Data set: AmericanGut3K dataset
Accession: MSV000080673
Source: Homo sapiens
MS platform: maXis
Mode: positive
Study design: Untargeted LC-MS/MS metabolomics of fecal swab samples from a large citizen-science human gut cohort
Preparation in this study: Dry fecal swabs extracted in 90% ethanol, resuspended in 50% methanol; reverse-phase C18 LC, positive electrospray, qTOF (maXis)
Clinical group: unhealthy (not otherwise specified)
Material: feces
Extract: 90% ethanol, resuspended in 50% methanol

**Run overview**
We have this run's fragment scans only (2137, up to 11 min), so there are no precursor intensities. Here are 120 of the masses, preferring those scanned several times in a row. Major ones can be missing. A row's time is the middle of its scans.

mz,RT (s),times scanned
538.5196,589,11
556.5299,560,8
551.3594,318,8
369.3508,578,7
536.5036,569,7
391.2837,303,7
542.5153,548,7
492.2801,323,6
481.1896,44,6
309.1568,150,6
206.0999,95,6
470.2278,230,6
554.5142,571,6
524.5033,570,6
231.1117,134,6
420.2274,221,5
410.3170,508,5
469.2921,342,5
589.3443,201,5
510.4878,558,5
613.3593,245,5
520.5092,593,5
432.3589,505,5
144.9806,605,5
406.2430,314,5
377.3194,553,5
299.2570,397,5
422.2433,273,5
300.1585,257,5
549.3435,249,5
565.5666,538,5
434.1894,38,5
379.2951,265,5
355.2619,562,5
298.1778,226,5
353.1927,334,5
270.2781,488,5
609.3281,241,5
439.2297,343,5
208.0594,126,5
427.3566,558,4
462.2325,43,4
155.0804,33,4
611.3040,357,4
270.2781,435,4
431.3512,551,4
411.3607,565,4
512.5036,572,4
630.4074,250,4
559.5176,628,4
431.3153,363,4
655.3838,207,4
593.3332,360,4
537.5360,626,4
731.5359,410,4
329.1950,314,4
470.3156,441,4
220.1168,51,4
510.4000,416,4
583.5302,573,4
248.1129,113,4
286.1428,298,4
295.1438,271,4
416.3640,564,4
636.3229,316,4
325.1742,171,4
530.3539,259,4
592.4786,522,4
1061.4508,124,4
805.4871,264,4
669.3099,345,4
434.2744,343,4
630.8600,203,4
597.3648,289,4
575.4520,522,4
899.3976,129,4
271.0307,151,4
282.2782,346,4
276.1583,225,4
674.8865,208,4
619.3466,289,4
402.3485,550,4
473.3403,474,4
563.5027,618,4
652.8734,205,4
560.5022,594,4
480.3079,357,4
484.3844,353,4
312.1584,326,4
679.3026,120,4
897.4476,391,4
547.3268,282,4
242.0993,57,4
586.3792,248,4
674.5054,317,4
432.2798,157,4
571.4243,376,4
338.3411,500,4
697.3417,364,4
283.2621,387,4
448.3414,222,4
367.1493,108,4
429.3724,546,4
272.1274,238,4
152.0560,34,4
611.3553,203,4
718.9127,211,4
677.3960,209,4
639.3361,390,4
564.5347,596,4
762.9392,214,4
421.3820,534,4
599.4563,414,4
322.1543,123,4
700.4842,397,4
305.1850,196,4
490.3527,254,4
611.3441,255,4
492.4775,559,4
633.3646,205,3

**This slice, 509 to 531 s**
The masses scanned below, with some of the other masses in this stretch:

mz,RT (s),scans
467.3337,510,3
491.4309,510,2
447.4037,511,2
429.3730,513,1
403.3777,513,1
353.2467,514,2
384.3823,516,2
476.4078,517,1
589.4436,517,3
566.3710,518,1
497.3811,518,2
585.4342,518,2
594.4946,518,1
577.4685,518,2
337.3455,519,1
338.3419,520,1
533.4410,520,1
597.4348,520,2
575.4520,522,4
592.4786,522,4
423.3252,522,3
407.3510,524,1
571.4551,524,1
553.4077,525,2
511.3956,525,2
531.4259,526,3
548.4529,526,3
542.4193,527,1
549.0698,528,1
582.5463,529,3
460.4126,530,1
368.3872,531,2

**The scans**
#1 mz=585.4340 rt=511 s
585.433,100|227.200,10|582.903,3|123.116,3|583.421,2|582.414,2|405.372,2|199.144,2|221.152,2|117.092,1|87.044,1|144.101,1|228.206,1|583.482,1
Tentative composition C33H61O8+. A better scan would help confirm this.

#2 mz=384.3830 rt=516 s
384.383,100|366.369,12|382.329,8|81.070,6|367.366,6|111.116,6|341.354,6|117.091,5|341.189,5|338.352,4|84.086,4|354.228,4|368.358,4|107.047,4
The ion is C24H50NO2+.

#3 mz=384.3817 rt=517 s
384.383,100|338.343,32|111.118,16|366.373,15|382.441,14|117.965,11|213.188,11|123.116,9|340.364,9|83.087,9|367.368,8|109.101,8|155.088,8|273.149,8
The ion is C24H50NO2+. A better scan would help confirm this.

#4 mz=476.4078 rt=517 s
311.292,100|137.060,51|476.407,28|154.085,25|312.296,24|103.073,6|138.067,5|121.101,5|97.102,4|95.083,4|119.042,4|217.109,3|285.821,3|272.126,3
Tentative composition C30H54NO3+.
Peak assignments:
- 121.101 C9H13+
- 137.060 C8H9O2+
- 154.085 C8H12NO2+
- 311.292 C20H39O2+ (C10H15NO lost)
- 476.407 precursor

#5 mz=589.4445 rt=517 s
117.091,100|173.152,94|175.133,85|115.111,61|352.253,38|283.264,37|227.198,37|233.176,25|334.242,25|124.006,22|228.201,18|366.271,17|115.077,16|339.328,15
Tentative composition C36H61O6+. A better scan would help confirm this.

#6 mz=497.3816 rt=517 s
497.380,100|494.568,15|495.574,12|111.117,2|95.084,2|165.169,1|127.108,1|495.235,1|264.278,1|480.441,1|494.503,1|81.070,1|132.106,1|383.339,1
Low-mass fragments fit 95.084 C7H11+, 81.070 C6H9+. No formula scored well. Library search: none.

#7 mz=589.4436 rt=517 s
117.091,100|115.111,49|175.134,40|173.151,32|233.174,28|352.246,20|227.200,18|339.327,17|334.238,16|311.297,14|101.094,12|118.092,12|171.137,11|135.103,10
Tentative composition C36H61O6+. A better scan would help confirm this.
Peak assignments:
- 115.111 C7H15O+
- 117.091 C6H13O2+
- 171.137 C10H19O2+
- 227.200 C14H27O2+
- 233.174 C12H25O4+

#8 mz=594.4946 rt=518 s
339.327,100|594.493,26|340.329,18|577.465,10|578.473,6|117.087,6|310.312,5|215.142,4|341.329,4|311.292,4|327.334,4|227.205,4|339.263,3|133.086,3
C32H68NO8+; most likely C32H64O8 as [M+NH4]+. No structure assigned. Some main peaks are unassigned, so the spectrum may be mixed.

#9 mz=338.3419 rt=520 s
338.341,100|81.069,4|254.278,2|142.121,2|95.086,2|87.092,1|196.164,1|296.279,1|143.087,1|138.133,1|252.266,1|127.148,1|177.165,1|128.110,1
Tentative composition C22H44NO+.

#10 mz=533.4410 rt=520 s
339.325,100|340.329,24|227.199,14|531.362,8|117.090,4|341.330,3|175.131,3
C30H61O7+; most likely C30H60O7 as [M+H]+. No structure assigned. A better scan would help confirm this.
Structure candidates for C30H60O7 [M+H]+, most likely first:
- CCCCCCCCCCCCCCCCCCCC(=O)OCCOCCOCCOCCOCCO (in silico) (0.12)
- not listed (0.88)
Peak assignments:
- 117.090 C6H13O2+
- 227.199 C14H27O2+
- 339.325 C22H43O2+ (C8H18O5 lost)

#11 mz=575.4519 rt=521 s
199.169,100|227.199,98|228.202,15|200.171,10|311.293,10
Likely CCCCCCCCCCCC(=O)OCCOCCOCCOCCOCCOC(=O)CCCCCCCCC or a close isomer (C32H62O8, [M+H]+). Class: Glycerolipids.
Peak assignments:
- 199.169 C12H23O2+
- 227.199 C14H27O2+
- 311.293 C20H39O2+

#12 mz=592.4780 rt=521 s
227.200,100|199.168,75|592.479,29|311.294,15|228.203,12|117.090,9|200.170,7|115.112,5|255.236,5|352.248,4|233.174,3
Elutes with scan 11, and together they fit one molecule, C32H62O8, as [M+H]+ there and [M+NH4]+ here. So this ion is probably C32H66NO8+.
Peak assignments:
- 115.112 C7H15O+
- 117.090 C6H13O2+
- 199.168 C12H23O2+
- 227.200 C14H27O2+
- 311.294 C20H39O2+
- 592.479 precursor

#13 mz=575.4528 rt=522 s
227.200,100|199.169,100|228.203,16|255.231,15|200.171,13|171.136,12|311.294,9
Likely CCCCCCCCCCCC(=O)OCCOCCOCCOCCOCCOC(=O)CCCCCCCCC or a close isomer (C32H62O8, [M+H]+). Class: Glycerolipids.
Peak assignments:
- 171.136 C10H19O2+
- 199.169 C12H23O2+
- 227.200 C14H27O2+
- 255.231 C16H31O2+
- 311.294 C20H39O2+

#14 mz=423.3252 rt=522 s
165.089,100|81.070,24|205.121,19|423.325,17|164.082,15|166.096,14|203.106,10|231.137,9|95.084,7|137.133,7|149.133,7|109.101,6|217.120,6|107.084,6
The ion is C29H43O2+. Class: Prenol lipids.
Peak assignments:
- 81.070 C6H9+
- 95.084 C7H11+
- 109.101 C8H13+
- 137.133 C10H17+
- 164.082 C10H12O2+•
- 165.089 C10H13O2+
- 203.106 C13H15O2+
- 205.121 C13H17O2+
- 217.120 C14H17O2+
- 231.137 C15H19O2+ (C14H24 lost)
- 423.325 precursor

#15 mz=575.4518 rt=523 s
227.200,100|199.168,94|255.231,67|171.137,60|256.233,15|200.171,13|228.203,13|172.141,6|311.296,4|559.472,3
Likely CCCCCCCCCCCC(=O)OCCOCCOCCOCCOCCOC(=O)CCCCCCCCC or a close isomer (C32H62O8, [M+H]+). Class: Glycerolipids.
Peak assignments:
- 171.137 C10H19O2+
- 199.168 C12H23O2+
- 227.200 C14H27O2+
- 255.231 C16H31O2+

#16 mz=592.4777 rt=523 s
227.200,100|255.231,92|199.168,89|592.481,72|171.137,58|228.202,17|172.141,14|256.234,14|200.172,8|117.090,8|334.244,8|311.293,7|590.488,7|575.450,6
Comes out with scan 11, and the two masses fit one molecule, C32H62O8, as [M+H]+ there and [M+NH4]+ here. Going by this scan only: Ranked ion formulas (unconfirmed): C32H66NO8+ 0.79. The first would be C32H62O8 as [M+NH4]+. If C32H66NO8+: assigned product ions: 575.450 C32H63O8+, 311.293 C20H39O2+, 255.231 C16H31O2+, 227.200 C14H27O2+, 199.168 C12H23O2+, 171.137 C10H19O2+, 117.090 C6H13O2+. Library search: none.

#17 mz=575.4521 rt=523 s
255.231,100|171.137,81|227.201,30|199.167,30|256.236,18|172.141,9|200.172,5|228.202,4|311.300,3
The ion is C32H63O8+. A better scan would help confirm this.
Structure candidates for C32H62O8 [M+H]+, most likely first:
- CCCCCCCCCCCC(=O)OCCOCCOCCOCCOCCOC(=O)CCCCCCCCC (0.10)
- not listed (0.90)
Peak assignments:
- 171.137 C10H19O2+
- 227.201 C14H27O2+
- 255.231 C16H31O2+

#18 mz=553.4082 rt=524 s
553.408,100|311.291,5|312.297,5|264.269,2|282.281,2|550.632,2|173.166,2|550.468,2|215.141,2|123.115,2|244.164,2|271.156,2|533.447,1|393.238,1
No formula scored well. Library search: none.

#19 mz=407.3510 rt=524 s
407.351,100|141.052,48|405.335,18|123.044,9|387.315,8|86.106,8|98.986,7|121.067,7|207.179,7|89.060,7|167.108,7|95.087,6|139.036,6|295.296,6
Tentative composition C26H47O3+.

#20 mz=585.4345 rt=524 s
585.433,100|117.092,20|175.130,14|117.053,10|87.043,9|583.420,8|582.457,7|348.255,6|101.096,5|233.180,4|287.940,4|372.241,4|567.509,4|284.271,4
Tentative composition C33H61O8+. A better scan would help confirm this.

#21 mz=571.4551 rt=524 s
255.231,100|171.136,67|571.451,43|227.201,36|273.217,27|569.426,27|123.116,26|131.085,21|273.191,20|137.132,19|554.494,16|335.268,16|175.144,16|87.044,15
Low-mass fragments fit 137.132 C10H17+, 131.085 C10H11+, 123.116 C9H15+, 87.044 C4H7O2+. No formula scored well. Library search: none.

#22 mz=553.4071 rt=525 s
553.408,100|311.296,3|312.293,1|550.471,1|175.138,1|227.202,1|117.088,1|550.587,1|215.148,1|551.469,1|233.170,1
The ion is C30H58NaO7+. Another ion of the same compound would help confirm this.

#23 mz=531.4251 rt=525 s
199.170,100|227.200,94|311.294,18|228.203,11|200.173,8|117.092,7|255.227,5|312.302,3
The ion is C30H59O7+. A better scan would help confirm this.
Peak assignments:
- 227.200 C14H27O2+
- 311.294 C20H39O2+

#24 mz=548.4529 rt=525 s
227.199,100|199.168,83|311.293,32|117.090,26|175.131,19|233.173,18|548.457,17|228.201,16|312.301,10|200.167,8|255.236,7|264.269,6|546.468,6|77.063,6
Tentative composition C30H62NO7+. A better scan would help confirm this.
Peak assignments:
- 117.090 C6H13O2+
- 175.131 C9H19O3+
- 199.168 C12H23O2+
- 227.199 C14H27O2+
- 233.173 C12H25O4+
- 311.293 C20H39O2+

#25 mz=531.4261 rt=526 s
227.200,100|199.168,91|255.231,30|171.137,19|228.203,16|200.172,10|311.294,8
Tentative composition C30H59O7+.
Structure candidates for C30H58O7 [M+H]+, most likely first:
- CCCCCCCCCCCC(=O)OCCOCCOCCOCCOC(=O)CCCCCCCCC (0.48)
- not listed (0.52)
Peak assignments:
- 171.137 C10H19O2+
- 199.168 C12H23O2+
- 227.200 C14H27O2+
- 255.231 C16H31O2+
- 311.294 C20H39O2+

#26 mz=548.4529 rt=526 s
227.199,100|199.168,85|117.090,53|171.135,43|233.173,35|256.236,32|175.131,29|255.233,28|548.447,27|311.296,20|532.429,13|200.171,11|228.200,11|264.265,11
Tentative composition C30H62NO7+. A better scan would help confirm this.
Peak assignments:
- 117.090 C6H13O2+
- 175.131 C9H19O3+
- 199.168 C12H23O2+
- 227.199 C14H27O2+
- 233.173 C12H25O4+
- 548.447 precursor

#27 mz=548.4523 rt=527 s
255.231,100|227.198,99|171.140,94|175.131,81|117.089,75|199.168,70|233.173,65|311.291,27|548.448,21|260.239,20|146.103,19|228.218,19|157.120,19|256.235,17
Tentative composition C30H62NO7+. A better scan would help confirm this.

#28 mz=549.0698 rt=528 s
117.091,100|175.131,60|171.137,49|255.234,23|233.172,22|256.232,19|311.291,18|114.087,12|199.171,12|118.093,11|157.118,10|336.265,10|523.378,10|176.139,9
Low-mass fragments fit 117.091 C6H13O2+. No formula scored well. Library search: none.

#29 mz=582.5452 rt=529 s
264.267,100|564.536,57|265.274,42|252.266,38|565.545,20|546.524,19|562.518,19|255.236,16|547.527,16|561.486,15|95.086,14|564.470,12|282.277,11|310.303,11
Probably Cer 36:1;O3, C36H71NO4, as [M+H]+.
Peak assignments:
- 252.266 C17H34N+
- 264.267 C18H34N+
- 282.277 C18H36NO+
- 546.524 C36H68NO2+ (2 H2O lost)

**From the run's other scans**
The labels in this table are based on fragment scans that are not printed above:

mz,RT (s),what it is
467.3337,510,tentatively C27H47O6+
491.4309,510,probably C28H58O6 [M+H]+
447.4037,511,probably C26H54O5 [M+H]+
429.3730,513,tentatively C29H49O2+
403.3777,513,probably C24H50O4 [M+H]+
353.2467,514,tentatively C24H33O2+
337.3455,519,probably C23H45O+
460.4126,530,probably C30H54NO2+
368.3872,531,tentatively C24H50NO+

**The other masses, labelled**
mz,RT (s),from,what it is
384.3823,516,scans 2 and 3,probably C24H50NO2+
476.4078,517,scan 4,tentatively C30H54NO3+
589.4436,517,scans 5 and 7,tentatively C36H61O6+
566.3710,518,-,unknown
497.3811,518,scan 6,unknown
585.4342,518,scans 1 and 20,tentatively C33H61O8+
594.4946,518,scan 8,probably C32H64O8 [M+NH4]+ (the spectrum may be mixed)
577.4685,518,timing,probably [M+H]+ of the molecule that gives 594.4946 (C32H64O8)
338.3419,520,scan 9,tentatively C22H44NO+
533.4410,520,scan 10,probably C30H60O7 [M+H]+
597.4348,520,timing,"probably [M+Na]+ of the molecule that gives 575.4520 (C32H62O8), usually a lab contaminant"
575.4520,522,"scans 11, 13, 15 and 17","likely CCCCCCCCCCCC(=O)OCCOCCOCCOCCOCCOC(=O)CCCCCCCCC or an isomer, C32H62O8 [M+H]+, usually a lab contaminant"
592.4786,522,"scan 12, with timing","probably [M+NH4]+ of the molecule that gives 575.4520 (C32H62O8), usually a lab contaminant"
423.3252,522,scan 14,C29H43O2+
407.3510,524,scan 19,tentatively C26H47O3+
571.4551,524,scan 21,unknown
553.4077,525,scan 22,probably C30H58NaO7+
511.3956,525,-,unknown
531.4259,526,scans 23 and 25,probably C30H59O7+
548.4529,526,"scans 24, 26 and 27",tentatively C30H62NO7+
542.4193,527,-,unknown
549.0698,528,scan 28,unknown
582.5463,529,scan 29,"likely Cer 36:1;O3, C36H71NO4 [M+H]+"

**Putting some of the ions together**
- At 518 s, 2 masses probably come from one molecule, C32H64O8: 594.4946 [M+NH4]+ and 577.4685 [M+H]+.
- At 522 s, 3 masses probably come from one molecule, likely CCCCCCCCCCCC(=O)OCCOCCOCCOCCOCCOC(=O)CCCCCCCCC or an isomer (C32H62O8), usually a lab contaminant: 575.4520 [M+H]+, 597.4348 [M+Na]+ and 592.4786 [M+NH4]+.